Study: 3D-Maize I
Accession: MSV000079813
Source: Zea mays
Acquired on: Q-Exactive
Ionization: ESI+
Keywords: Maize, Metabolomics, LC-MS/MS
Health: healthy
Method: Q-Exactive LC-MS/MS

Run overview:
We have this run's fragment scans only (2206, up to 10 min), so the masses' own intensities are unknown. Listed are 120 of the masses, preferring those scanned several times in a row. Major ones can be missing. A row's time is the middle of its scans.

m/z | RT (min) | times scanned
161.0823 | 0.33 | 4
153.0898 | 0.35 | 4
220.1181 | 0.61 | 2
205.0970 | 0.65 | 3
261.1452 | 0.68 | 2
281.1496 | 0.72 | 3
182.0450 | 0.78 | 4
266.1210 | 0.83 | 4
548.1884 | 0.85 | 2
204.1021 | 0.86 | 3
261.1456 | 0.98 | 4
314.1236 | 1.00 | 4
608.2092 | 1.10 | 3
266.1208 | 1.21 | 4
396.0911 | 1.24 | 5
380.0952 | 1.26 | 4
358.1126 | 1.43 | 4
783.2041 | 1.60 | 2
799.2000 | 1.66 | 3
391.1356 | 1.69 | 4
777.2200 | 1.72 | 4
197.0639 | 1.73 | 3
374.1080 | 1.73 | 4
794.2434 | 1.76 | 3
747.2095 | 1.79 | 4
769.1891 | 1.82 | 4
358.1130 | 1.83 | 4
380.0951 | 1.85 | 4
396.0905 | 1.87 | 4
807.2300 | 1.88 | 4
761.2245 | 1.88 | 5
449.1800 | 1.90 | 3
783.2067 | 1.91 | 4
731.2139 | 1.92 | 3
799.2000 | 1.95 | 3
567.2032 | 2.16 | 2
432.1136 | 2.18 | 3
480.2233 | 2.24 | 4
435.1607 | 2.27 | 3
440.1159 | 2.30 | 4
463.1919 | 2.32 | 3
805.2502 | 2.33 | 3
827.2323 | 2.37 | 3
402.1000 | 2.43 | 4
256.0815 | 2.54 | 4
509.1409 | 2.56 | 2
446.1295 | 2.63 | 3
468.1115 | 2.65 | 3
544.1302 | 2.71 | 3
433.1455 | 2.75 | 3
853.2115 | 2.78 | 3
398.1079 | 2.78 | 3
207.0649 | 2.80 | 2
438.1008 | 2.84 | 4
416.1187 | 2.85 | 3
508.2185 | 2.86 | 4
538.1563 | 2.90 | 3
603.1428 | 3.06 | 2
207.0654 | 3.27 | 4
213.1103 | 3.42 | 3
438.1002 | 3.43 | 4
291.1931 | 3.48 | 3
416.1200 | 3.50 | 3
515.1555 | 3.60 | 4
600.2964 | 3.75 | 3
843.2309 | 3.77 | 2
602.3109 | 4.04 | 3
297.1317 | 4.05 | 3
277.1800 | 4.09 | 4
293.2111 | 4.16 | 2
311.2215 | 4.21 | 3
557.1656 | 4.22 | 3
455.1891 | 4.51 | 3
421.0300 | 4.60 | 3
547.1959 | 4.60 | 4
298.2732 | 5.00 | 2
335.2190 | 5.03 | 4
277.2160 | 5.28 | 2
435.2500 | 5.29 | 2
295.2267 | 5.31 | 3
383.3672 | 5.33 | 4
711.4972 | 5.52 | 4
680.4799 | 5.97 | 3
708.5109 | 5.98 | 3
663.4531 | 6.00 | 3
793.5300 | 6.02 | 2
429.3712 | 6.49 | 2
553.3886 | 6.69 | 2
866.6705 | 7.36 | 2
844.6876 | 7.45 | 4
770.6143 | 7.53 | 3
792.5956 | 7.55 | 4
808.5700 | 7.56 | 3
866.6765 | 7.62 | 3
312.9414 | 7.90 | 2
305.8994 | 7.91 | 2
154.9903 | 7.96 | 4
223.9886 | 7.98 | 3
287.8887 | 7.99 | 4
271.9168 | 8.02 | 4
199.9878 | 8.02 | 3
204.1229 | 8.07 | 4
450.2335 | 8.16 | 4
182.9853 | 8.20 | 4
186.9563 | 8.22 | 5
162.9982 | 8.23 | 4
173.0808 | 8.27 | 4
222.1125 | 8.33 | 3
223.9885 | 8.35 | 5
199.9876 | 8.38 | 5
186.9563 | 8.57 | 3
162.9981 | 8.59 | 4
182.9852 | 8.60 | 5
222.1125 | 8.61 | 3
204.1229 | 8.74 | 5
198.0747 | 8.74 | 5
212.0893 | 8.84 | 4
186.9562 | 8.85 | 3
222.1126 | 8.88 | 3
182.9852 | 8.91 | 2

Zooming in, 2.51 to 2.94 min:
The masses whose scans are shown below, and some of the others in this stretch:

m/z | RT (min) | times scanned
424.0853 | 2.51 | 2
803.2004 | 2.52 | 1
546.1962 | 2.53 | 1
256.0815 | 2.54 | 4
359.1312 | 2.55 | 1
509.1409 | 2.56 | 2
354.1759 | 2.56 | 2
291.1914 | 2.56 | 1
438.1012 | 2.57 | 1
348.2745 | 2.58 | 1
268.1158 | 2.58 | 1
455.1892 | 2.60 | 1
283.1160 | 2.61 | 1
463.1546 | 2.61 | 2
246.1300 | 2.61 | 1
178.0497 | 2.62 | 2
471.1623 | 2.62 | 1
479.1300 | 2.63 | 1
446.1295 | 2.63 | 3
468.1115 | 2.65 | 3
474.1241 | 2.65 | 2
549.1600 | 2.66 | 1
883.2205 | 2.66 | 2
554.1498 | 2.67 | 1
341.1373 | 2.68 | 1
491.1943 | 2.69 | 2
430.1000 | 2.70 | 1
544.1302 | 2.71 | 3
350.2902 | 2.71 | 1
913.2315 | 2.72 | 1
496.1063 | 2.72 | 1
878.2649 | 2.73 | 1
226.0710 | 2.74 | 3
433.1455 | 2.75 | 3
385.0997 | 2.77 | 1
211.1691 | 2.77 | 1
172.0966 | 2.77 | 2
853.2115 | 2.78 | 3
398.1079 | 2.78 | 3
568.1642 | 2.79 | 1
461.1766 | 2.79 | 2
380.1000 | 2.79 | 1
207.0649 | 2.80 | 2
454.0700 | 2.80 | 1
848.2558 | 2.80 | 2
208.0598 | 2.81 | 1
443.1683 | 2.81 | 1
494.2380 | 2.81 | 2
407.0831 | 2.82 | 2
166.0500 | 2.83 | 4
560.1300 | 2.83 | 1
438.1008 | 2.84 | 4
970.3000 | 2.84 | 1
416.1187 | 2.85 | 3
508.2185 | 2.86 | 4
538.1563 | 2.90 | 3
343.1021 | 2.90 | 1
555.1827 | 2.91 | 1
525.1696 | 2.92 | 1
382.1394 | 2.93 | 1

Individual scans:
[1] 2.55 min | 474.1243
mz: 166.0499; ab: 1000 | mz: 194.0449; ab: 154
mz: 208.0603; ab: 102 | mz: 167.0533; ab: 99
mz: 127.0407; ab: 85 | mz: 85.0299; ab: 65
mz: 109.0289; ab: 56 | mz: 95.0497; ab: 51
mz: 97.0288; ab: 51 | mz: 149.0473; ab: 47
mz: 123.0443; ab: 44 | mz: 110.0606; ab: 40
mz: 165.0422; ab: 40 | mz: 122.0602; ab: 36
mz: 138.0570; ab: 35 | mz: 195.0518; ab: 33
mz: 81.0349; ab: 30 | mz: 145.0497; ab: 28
Ion formula C19H24NO13+; adduct and structure open.
Fragment ions:
- 208.0603: C10H10NO4+
- 194.0449: C9H8NO4+
- 166.0499: C8H8NO3+
- 123.0443: C7H7O2+
- 109.0289: C6H5O2+
- 97.0288: C5H5O2+
- 95.0497: C6H7O+

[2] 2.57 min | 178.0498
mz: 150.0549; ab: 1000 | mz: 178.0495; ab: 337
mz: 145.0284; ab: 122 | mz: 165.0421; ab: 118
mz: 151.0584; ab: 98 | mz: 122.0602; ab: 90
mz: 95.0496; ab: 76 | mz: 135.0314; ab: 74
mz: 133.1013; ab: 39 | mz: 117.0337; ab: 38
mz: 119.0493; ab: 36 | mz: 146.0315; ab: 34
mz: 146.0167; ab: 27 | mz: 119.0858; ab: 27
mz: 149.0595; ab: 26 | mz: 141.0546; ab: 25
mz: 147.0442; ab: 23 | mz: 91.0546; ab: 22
Ion formula C9H8NO3+; adduct and structure open.
Fragment ions:
- 178.0495: precursor
- 165.0421: C8H7NO3+•
- 150.0549: C8H8NO2+ (loss of CO)
- 122.0602: C7H8NO+ (loss of C2O2)
- 95.0496: C6H7O+ (loss of C3HNO2)

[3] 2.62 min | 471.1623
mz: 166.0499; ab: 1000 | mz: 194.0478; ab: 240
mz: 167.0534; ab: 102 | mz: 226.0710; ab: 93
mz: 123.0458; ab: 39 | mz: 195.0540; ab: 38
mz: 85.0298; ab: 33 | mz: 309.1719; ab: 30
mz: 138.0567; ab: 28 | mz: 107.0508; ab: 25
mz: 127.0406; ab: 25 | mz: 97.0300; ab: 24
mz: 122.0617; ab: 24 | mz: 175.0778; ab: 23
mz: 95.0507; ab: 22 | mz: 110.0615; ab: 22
Ion formula probably C20H32KO10+. Another ion of the same compound would help confirm this. Much of the strong signal is not assigned to this ion.

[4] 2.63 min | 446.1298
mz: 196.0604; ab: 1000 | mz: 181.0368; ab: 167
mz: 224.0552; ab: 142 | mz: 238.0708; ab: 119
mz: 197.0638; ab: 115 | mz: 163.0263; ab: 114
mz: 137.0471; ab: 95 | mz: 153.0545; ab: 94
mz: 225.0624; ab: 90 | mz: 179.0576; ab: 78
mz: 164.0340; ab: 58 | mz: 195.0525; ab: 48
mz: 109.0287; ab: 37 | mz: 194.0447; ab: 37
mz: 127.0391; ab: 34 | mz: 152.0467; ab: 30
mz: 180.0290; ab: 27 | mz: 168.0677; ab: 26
Likely formula C18H23NO12 ([M+H]+, ion C18H24NO12+).
Fragment ions:
- 238.0708: C11H12NO5+
- 225.0624: C7H13O8+
- 224.0552: C10H10NO5+
- 196.0604: C9H10NO4+
- 181.0368: C8H7NO4+•
- 164.0340: C8H6NO3+
- 163.0263: C8H5NO3+•
- 153.0545: C8H9O3+

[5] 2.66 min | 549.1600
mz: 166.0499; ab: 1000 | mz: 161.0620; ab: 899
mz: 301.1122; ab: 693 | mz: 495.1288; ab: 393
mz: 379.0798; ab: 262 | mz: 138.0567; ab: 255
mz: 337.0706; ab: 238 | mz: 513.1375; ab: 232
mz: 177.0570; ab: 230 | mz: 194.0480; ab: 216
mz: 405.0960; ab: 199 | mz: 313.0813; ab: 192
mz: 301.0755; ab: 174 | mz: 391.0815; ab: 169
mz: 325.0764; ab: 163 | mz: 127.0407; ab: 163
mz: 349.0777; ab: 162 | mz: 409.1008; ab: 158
Ion formula C26H29O13+; adduct and structure open. A better scan would help confirm this. Much of the strong signal is not assigned to this ion.

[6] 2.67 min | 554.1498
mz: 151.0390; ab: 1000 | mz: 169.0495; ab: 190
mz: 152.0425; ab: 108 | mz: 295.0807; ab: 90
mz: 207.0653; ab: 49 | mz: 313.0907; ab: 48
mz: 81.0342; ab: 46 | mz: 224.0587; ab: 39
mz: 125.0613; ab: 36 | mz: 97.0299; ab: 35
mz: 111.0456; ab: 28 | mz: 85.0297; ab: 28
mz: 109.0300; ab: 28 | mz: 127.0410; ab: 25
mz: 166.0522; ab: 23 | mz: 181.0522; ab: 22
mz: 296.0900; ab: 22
Ion formula C24H28NO14+; adduct and structure open. A better scan would help confirm this.
Fragment ions:
- 295.0807: C14H15O7+
- 207.0653: C11H11O4+
- 169.0495: C8H9O4+
- 151.0390: C8H7O3+
- 81.0342: C5H5O+

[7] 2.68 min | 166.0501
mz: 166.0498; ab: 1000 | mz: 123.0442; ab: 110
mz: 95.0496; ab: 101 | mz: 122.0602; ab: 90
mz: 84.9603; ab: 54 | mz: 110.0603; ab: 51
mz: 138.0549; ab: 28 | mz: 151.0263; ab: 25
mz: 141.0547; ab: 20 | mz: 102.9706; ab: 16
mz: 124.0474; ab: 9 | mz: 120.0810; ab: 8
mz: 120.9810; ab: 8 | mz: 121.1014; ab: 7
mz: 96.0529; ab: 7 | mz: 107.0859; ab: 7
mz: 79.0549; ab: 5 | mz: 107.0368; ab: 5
Formula C8H7NO3, ion [M+H]+. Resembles Coixol (COc1ccc2[nH]c(=O)oc2c1) but not peak for peak; possibly an isomer.
Fragment ions:
- 166.0498: precursor
- 151.0263: C7H5NO3+•
- 138.0549: C7H8NO2+ (loss of CO)
- 123.0442: C7H7O2+ (loss of HNCO)
- 122.0602: C7H8NO+ (loss of CO2)
- 110.0603: C6H8NO+ (loss of C2O2)
- 95.0496: C6H7O+ (loss of C2HNO2)

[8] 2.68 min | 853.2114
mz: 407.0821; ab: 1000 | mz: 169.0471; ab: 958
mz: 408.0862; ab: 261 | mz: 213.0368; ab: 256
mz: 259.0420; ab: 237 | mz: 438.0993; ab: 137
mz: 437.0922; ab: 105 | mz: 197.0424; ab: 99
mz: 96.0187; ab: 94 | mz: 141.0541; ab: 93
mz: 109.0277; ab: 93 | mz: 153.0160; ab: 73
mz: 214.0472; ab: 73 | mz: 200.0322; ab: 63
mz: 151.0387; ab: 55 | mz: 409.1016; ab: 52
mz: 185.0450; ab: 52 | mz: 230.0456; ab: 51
Likely formula C17H21NO11 ([2M+Na]+, ion C34H42N2NaO22+). Another ion of the same compound would help confirm this.
Fragment ions:
- 438.0993: C26H16NO6+
- 259.0420: C5H11N2O10+
- 230.0456: C12H8NO4+
- 214.0472: C10H9NNaO3+
- 200.0322: C9H7NNaO3+
- 197.0424: C7H10NaO5+
- 185.0450: C8H9O5+
- 153.0160: C5H6NaO4+
- 151.0387: C8H7O3+

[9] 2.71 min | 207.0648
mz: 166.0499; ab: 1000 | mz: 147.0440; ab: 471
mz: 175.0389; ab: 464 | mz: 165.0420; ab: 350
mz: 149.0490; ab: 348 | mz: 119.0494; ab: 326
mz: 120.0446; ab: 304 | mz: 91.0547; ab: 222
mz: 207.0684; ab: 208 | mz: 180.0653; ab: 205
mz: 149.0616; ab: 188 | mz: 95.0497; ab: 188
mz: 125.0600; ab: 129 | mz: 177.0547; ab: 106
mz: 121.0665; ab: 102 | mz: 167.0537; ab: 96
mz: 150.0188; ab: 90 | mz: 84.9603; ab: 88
Ion formula probably C11H11O4+. Much of the strong signal is not assigned to this ion.

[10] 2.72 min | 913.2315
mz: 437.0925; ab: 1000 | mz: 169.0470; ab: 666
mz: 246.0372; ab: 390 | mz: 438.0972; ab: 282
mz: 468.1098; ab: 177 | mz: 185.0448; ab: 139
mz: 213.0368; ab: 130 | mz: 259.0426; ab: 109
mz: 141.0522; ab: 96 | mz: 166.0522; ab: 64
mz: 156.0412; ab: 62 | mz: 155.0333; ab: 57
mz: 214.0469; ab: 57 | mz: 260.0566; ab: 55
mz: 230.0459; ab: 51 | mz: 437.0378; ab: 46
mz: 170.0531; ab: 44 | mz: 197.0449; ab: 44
Likely formula C18H23NO12 ([2M+Na]+, ion C36H46N2NaO24+). Another ion of the same compound would help confirm this.
Fragment ions:
- 260.0566: C13H10NO5+
- 246.0372: C10H9NNaO5+
- 230.0459: C12H8NO4+
- 197.0449: C9H9O5+
- 185.0448: C8H9O5+

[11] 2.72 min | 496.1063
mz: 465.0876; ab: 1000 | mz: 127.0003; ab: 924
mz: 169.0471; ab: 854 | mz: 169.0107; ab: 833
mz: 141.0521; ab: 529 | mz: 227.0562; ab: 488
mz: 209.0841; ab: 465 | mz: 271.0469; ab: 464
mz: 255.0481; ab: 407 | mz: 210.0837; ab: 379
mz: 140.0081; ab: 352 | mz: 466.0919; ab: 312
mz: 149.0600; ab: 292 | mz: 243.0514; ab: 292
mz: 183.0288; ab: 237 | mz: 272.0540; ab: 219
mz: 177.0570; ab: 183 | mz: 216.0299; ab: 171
Likely formula C19H23NO13 ([M+Na]+, ion C19H23NNaO13+). Another ion of the same compound would help confirm this.
Fragment ions:
- 465.0876: C18H20NNaO12+•
- 272.0540: C12H11NNaO5+
- 271.0469: C11H11O8+
- 255.0481: C9H12NaO7+
- 243.0514: C10H11O7+
- 227.0562: C10H11O6+
- 216.0299: C11H6NO4+
- 209.0841: C14H11NO+•
- 183.0288: C8H7O5+
- 177.0570: C13H7N+•
- 169.0471: C6H10NaO4+
- 169.0107: C5H6NaO5+
- 149.0600: C9H9O2+
- 141.0521: C5H10NaO3+
- 127.0003: C3H4NaO4+

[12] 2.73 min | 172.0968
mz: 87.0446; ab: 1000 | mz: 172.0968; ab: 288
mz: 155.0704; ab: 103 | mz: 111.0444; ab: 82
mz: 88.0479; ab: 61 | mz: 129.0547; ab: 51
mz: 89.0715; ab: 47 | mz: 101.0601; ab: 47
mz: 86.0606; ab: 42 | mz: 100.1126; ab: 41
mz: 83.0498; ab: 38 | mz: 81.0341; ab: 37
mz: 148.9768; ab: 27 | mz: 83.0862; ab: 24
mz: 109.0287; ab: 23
Ion formula C8H14NO3+; adduct and structure open.
Fragment ions:
- 172.0968: precursor
- 155.0704: C8H11O3+ (loss of NH3)
- 129.0547: C6H9O3+ (loss of C2H5N)
- 111.0444: C6H7O2+ (loss of C2H7NO)
- 101.0601: C5H9O2+ (loss of C3H5NO)
- 100.1126: C6H14N+ (loss of C2O3)
- 87.0446: C4H7O2+ (loss of C4H7NO)
- 86.0606: C4H8NO+ (loss of C4H6O2)

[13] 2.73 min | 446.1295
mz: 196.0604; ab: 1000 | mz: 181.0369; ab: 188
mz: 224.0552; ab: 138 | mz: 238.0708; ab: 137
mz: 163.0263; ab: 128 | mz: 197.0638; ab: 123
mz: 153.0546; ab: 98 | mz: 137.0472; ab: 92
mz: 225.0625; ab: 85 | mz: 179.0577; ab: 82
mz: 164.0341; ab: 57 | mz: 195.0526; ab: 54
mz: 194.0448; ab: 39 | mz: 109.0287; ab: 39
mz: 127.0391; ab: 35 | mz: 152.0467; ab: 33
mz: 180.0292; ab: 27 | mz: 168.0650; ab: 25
Likely formula C18H23NO12 ([M+H]+, ion C18H24NO12+).
Fragment ions:
- 238.0708: C11H12NO5+
- 225.0625: C7H13O8+
- 224.0552: C10H10NO5+
- 196.0604: C9H10NO4+
- 181.0369: C8H7NO4+•
- 164.0341: C8H6NO3+
- 163.0263: C8H5NO3+•
- 153.0546: C8H9O3+

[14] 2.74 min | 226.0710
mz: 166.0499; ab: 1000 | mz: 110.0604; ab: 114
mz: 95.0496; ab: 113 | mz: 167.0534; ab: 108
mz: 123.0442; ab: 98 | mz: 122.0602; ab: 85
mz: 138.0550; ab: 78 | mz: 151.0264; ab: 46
Ion formula C10H12NO5+; adduct and structure open.
Fragment ions:
- 166.0499: C8H8NO3+ (loss of C2H4O2)
- 138.0550: C7H8NO2+ (loss of C3H4O3)
- 123.0442: C7H7O2+ (loss of C3H5NO3)
- 122.0602: C7H8NO+ (loss of C3H4O4)
- 110.0604: C6H8NO+ (loss of C4H4O4)
- 95.0496: C6H7O+ (loss of C4H5NO4)

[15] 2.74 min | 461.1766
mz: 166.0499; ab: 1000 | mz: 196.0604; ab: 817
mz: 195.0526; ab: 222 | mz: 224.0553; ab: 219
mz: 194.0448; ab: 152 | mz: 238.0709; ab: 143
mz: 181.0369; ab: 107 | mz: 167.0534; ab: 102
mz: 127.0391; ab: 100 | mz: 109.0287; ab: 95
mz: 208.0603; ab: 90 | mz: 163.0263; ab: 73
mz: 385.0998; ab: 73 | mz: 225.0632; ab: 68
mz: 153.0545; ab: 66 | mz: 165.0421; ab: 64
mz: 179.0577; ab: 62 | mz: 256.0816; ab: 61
Likely formula C19H25NO11 ([M+NH4]+, ion C19H29N2O11+). A better scan would help confirm this.
Fragment ions:
- 256.0816: C11H14NO6+
- 238.0709: C11H12NO5+
- 224.0553: C10H10NO5+
- 208.0603: C10H10NO4+
- 196.0604: C9H10NO4+
- 195.0526: C9H9NO4+•
- 194.0448: C9H8NO4+
- 181.0369: C8H7NO4+•
- 166.0499: C8H8NO3+
- 153.0545: C8H9O3+
- 127.0391: C6H7O3+
- 109.0287: C6H5O2+

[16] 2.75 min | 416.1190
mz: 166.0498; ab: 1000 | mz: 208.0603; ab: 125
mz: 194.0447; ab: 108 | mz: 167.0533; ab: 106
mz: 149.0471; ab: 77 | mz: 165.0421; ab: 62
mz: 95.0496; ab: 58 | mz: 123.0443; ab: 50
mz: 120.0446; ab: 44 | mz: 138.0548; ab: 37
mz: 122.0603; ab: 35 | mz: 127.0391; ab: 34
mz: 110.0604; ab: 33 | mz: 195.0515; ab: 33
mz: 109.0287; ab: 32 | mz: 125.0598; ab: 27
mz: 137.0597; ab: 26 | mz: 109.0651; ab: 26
Ion formula C17H22NO11+; adduct and structure open.
Fragment ions:
- 208.0603: C10H10NO4+
- 194.0447: C9H8NO4+
- 166.0498: C8H8NO3+
- 123.0443: C7H7O2+
- 120.0446: C7H6NO+
- 95.0496: C6H7O+

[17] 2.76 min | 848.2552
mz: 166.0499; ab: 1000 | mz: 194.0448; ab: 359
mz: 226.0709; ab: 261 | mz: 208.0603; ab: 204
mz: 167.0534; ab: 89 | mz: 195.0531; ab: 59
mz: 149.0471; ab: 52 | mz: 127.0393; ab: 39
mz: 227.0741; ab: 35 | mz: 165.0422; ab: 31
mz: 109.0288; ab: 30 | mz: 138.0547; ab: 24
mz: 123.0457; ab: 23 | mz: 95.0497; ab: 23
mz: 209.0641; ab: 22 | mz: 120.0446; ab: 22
Elutes with scan 8, and the two masses fit one molecule, C17H21NO11, as [2M+Na]+ there and [2M+NH4]+ here. That would make the ion C34H46N3O22+.
Fragment ions:
- 226.0709: C10H12NO5+
- 208.0603: C10H10NO4+
- 194.0448: C9H8NO4+
- 166.0499: C8H8NO3+

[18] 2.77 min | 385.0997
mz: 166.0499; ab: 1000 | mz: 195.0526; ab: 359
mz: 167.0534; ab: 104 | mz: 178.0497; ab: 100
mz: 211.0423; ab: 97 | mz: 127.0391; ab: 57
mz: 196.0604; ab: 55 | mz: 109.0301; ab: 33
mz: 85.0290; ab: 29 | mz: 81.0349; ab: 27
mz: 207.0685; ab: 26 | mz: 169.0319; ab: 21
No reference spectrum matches. Formula candidates: C15H21N4O4S2+, score 0.14.

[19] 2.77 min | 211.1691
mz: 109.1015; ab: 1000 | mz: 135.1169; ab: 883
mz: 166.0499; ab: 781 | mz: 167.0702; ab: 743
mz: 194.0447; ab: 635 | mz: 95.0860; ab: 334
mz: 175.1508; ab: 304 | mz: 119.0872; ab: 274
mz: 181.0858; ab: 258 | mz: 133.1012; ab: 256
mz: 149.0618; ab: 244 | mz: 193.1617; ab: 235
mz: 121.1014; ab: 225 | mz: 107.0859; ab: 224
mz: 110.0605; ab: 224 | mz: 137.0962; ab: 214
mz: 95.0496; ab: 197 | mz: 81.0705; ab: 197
Likely formula C13H22O2 ([M+H]+, ion C13H23O2+).

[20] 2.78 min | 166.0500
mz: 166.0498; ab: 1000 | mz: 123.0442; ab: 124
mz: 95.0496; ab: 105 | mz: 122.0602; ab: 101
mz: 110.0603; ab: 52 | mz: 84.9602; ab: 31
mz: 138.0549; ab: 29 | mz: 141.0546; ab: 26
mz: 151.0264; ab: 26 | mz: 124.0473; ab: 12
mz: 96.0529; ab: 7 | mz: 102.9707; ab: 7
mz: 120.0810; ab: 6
Level 3: C8H7NO3 | [M+H]+ | Coixol or isomer | c1cc2[nH]c(=O)oc2cc1OC.
Fragment ions:
- 166.0498: precursor
- 151.0264: C7H5NO3+•
- 138.0549: C7H8NO2+ (loss of CO)
- 123.0442: C7H7O2+ (loss of HNCO)
- 122.0602: C7H8NO+ (loss of CO2)
- 110.0603: C6H8NO+ (loss of C2O2)
- 95.0496: C6H7O+ (loss of C2HNO2)

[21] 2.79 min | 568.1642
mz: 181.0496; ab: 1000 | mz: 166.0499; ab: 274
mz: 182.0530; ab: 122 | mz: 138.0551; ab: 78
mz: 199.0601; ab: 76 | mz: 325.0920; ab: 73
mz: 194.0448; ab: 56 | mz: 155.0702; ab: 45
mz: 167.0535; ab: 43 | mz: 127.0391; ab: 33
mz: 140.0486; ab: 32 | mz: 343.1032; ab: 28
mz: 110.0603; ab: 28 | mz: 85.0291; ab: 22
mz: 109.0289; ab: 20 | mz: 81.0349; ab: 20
Ion formula probably C25H30NO14+.
Fragment ions:
- 325.0920: C15H17O8+
- 199.0601: C9H11O5+
- 194.0448: C9H8NO4+
- 181.0496: C9H9O4+
- 166.0499: C8H8NO3+
- 155.0702: C8H11O3+
- 138.0551: C7H8NO2+

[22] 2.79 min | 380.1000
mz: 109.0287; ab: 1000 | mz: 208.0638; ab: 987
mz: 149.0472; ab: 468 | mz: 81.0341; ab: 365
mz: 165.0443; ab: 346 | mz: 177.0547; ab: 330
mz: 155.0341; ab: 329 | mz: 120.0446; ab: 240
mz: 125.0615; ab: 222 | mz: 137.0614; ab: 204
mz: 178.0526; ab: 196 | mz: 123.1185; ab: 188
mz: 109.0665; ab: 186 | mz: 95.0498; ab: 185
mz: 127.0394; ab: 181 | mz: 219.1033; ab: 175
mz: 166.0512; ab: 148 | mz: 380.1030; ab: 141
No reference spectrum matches. Formula: undetermined. Small ions: 95.0498 C6H7O+, 81.0341 C5H5O+.

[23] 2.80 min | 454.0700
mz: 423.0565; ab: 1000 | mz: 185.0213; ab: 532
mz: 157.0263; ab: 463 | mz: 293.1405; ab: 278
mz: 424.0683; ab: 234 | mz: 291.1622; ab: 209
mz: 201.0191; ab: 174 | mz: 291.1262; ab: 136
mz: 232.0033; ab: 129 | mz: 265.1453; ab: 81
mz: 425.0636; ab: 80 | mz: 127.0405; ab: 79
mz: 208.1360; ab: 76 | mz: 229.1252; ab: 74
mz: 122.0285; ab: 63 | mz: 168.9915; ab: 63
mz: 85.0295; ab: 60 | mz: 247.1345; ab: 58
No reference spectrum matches. Formula: undetermined. Small ions: 85.0295 C4H5O2+.

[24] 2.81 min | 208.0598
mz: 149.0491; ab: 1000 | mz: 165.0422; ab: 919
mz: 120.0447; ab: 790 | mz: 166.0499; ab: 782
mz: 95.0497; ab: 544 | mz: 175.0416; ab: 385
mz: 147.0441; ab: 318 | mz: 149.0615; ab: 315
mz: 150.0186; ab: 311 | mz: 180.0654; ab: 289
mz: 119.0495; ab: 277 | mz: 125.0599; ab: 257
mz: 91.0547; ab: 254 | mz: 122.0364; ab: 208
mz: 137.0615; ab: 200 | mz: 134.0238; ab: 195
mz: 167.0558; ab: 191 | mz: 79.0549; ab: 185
Ion formula probably C10H10NO4+. Another ion of the same compound would help confirm this.
Fragment ions:
- 180.0654: C9H10NO3+ (loss of CO)
- 166.0499: C8H8NO3+ (loss of C2H2O)
- 165.0422: C8H7NO3+•
- 150.0186: C7H4NO3+ (loss of C3H6O)
- 147.0441: C9H7O2+ (loss of CH3NO2)
- 134.0238: C7H4NO2+ (loss of C3H6O2)
- 125.0599: C7H9O2+ (loss of C3HNO2)
- 122.0364: C7H6O2+•
- 120.0447: C7H6NO+ (loss of C3H4O3)
- 119.0495: C8H7O+ (loss of C2H3NO3)
- 95.0497: C6H7O+ (loss of C4H3NO3)
- 91.0547: C7H7+ (loss of C3H3NO4)
- 79.0549: C6H7+ (loss of C4H3NO4)

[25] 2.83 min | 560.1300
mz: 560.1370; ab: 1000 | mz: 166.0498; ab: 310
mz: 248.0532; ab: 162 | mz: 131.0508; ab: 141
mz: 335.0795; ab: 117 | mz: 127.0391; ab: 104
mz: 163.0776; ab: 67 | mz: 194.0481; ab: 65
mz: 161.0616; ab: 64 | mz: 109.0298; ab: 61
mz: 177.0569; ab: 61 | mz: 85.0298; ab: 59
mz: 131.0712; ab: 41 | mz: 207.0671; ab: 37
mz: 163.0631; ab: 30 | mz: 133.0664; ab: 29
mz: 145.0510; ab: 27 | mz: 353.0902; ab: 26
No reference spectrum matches. Formula: undetermined. Small ions: 131.0712 C6H11O3+.

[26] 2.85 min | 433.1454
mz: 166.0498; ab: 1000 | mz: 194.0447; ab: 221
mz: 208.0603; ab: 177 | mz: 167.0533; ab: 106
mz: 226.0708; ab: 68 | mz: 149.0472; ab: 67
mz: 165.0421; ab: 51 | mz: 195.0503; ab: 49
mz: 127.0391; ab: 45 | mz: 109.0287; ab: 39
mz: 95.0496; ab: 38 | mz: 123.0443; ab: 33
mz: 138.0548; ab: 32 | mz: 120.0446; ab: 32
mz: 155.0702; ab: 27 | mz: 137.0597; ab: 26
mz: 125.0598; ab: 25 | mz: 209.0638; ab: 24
Ion formula probably C17H25N2O11+.
Fragment ions:
- 226.0708: C10H12NO5+
- 208.0603: C10H10NO4+
- 194.0447: C9H8NO4+
- 166.0498: C8H8NO3+
- 127.0391: C6H7O3+

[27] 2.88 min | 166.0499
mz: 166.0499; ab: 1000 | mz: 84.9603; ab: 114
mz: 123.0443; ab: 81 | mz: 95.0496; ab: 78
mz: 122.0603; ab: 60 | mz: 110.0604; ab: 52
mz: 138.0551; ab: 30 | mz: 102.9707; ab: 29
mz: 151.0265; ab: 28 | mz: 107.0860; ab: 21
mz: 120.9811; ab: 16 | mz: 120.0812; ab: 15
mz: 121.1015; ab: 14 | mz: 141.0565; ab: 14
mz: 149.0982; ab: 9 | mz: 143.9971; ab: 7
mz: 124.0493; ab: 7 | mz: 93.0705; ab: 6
Ion formula C8H8NO3+; adduct and structure open. A better scan would help confirm this.
Fragment ions:
- 166.0499: precursor
- 151.0265: C7H5NO3+•
- 138.0551: C7H8NO2+ (loss of CO)
- 123.0443: C7H7O2+ (loss of HNCO)
- 122.0603: C7H8NO+ (loss of CO2)
- 110.0604: C6H8NO+ (loss of C2O2)
- 95.0496: C6H7O+ (loss of C2HNO2)

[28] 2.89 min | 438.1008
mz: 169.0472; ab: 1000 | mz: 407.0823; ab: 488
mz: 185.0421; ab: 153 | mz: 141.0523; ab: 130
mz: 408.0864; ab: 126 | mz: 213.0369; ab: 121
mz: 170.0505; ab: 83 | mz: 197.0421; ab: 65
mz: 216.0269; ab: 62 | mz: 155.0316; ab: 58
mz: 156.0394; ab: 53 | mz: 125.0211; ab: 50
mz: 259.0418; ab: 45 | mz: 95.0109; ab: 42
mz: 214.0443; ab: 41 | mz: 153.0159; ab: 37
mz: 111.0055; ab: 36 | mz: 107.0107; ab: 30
This mass peaks at the same time as that of scan 8, and the two masses fit one molecule, C17H21NO11, as [2M+Na]+ there and [M+Na]+ here. That would make the ion C17H21NNaO11+.
Fragment ions:
- 407.0823: C16H18NNaO10+•
- 216.0269: C9H7NNaO4+
- 213.0369: C7H10NaO6+
- 197.0421: C7H10NaO5+
- 185.0421: C6H10NaO5+
- 169.0472: C6H10NaO4+
- 155.0316: C5H8NaO4+
- 141.0523: C5H10NaO3+
- 125.0211: C4H6NaO3+
- 95.0109: C3H4NaO2+

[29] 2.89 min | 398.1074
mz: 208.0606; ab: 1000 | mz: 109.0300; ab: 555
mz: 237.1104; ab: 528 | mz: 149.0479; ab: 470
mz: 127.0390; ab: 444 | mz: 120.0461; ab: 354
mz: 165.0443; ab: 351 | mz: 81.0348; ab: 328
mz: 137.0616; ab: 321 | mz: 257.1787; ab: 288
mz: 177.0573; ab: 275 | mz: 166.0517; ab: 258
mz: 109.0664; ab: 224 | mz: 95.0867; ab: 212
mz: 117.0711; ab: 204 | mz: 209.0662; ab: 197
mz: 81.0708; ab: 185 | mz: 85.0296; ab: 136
Ion formula probably C17H20NO10+. Another ion of the same compound would help confirm this.
Fragment ions:
- 208.0606: C10H10NO4+ (loss of C7H10O6)
- 177.0573: C13H7N+•
- 149.0479: C8H7NO2+•
- 127.0390: C6H7O3+
- 117.0711: C9H9+
- 95.0867: C7H11+
- 85.0296: C4H5O2+
- 81.0708: C6H9+
- 81.0348: C5H5O+

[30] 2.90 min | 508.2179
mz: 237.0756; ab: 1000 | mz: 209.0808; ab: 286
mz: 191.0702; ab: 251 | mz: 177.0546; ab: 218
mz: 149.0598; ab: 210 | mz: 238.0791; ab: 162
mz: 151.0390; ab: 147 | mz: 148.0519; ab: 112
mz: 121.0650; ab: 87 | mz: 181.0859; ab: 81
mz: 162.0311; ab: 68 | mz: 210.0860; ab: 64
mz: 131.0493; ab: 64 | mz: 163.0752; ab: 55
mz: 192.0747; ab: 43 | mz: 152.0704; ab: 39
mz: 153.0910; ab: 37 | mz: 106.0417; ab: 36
Likely formula C25H30O10 ([M+NH4]+, ion C25H34NO10+).
Fragment ions:
- 237.0756: C12H13O5+
- 209.0808: C11H13O4+
- 191.0702: C11H11O3+
- 181.0859: C10H13O3+
- 177.0546: C10H9O3+
- 163.0752: C10H11O2+
- 151.0390: C8H7O3+
- 149.0598: C9H9O2+
- 148.0519: C9H8O2+•
- 131.0493: C9H7O+
- 121.0650: C8H9O+

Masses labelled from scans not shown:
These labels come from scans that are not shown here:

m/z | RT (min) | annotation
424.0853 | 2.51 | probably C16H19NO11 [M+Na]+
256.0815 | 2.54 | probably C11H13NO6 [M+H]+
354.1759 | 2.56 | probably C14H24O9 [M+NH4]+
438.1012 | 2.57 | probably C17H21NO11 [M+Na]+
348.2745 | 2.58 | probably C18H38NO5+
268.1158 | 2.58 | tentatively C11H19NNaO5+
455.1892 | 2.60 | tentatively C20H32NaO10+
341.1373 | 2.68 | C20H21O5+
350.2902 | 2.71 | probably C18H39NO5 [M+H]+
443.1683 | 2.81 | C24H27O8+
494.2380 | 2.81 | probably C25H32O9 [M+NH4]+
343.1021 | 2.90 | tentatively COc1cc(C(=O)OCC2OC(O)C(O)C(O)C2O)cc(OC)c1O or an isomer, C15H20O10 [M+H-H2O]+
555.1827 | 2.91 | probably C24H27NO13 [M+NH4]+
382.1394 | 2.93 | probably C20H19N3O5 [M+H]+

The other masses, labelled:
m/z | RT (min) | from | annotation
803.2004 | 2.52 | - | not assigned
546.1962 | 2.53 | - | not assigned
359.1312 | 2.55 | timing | probably [M+Na]+ of the molecule that gives 354.1759 (C14H24O9)
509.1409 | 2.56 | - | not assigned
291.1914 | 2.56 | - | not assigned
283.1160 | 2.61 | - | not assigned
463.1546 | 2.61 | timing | probably [M+NH4]+ of the molecule that gives 446.1295 (C18H23NO12)
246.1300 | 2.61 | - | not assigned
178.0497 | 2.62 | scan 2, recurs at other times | C9H8NO3+ (perhaps background, or a peak's tail)
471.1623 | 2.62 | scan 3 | tentatively C20H32KO10+ (the spectrum may be mixed)
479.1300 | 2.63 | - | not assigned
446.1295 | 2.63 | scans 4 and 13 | probably C18H23NO12 [M+H]+
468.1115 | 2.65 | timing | probably [M+Na]+ of the molecule that gives 446.1295 (C18H23NO12)
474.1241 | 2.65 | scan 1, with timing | probably [M+H]+ of the molecule that gives 496.1063 (C19H23NO13)
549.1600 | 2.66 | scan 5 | probably C26H29O13+ (the spectrum may be mixed)
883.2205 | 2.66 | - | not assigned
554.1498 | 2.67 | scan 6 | probably C24H28NO14+
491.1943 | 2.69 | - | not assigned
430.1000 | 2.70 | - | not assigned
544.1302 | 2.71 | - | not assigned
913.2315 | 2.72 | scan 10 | probably C18H23NO12 [2M+Na]+
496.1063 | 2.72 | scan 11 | probably C19H23NO13 [M+Na]+
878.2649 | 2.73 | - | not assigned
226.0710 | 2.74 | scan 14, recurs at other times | C10H12NO5+ (perhaps background, or a peak's tail)
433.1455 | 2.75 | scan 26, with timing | probably [M+NH4]+ of the molecule that gives 848.2558 (C17H21NO11)
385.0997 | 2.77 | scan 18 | not assigned
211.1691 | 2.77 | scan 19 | probably C13H22O2 [M+H]+
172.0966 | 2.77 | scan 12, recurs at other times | C8H14NO3+ (perhaps background, or a peak's tail)
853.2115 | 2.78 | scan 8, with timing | probably [2M+Na]+ of the molecule that gives 438.1008 (C17H21NO11)
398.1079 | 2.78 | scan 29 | tentatively C17H20NO10+
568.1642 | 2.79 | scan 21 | tentatively C25H30NO14+
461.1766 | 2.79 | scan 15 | probably C19H25NO11 [M+NH4]+
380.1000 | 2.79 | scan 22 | not assigned
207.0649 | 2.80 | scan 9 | tentatively C11H11O4+ (the spectrum may be mixed)
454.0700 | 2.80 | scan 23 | not assigned
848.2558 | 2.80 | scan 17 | probably C17H21NO11 [2M+NH4]+
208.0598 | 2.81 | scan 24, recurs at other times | tentatively C10H10NO4+ (perhaps background, or a peak's tail)
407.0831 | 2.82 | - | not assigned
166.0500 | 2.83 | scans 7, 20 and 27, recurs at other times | tentatively Coixol or an isomer, C8H7NO3 [M+H]+ (perhaps background, or a peak's tail)
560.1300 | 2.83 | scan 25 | not assigned
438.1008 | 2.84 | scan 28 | probably C17H21NO11 [M+Na]+
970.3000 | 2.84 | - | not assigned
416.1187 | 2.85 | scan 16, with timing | probably [M+H]+ of the molecule that gives 438.1008 (C17H21NO11)
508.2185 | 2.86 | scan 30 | probably C25H30O10 [M+NH4]+
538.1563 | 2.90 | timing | probably [M+H]+ of the molecule that gives 555.1827 (C24H27NO13)
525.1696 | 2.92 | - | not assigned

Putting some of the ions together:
- At 2.56 min, 2 masses probably come from one molecule, C14H24O9: 354.1759 [M+NH4]+ and 359.1312 [M+Na]+.
- At 2.63 min, 3 masses probably come from one molecule, C18H23NO12: 446.1295 [M+H]+, 468.1115 [M+Na]+ and 463.1546 [M+NH4]+.
- At 2.72 min, 2 masses probably come from one molecule, C19H23NO13: 496.1063 [M+Na]+ and 474.1241 [M+H]+.
- At 2.80 min, 2 masses probably come from one molecule, C17H21NO11: 848.2558 [2M+NH4]+ and 433.1455 [M+NH4]+.
- At 2.84 min, 3 masses probably come from one molecule, C17H21NO11: 438.1008 [M+Na]+, 416.1187 [M+H]+ and 853.2115 [2M+Na]+.
- At 2.91 min, 2 masses probably come from one molecule, C24H27NO13: 555.1827 [M+NH4]+ and 538.1563 [M+H]+.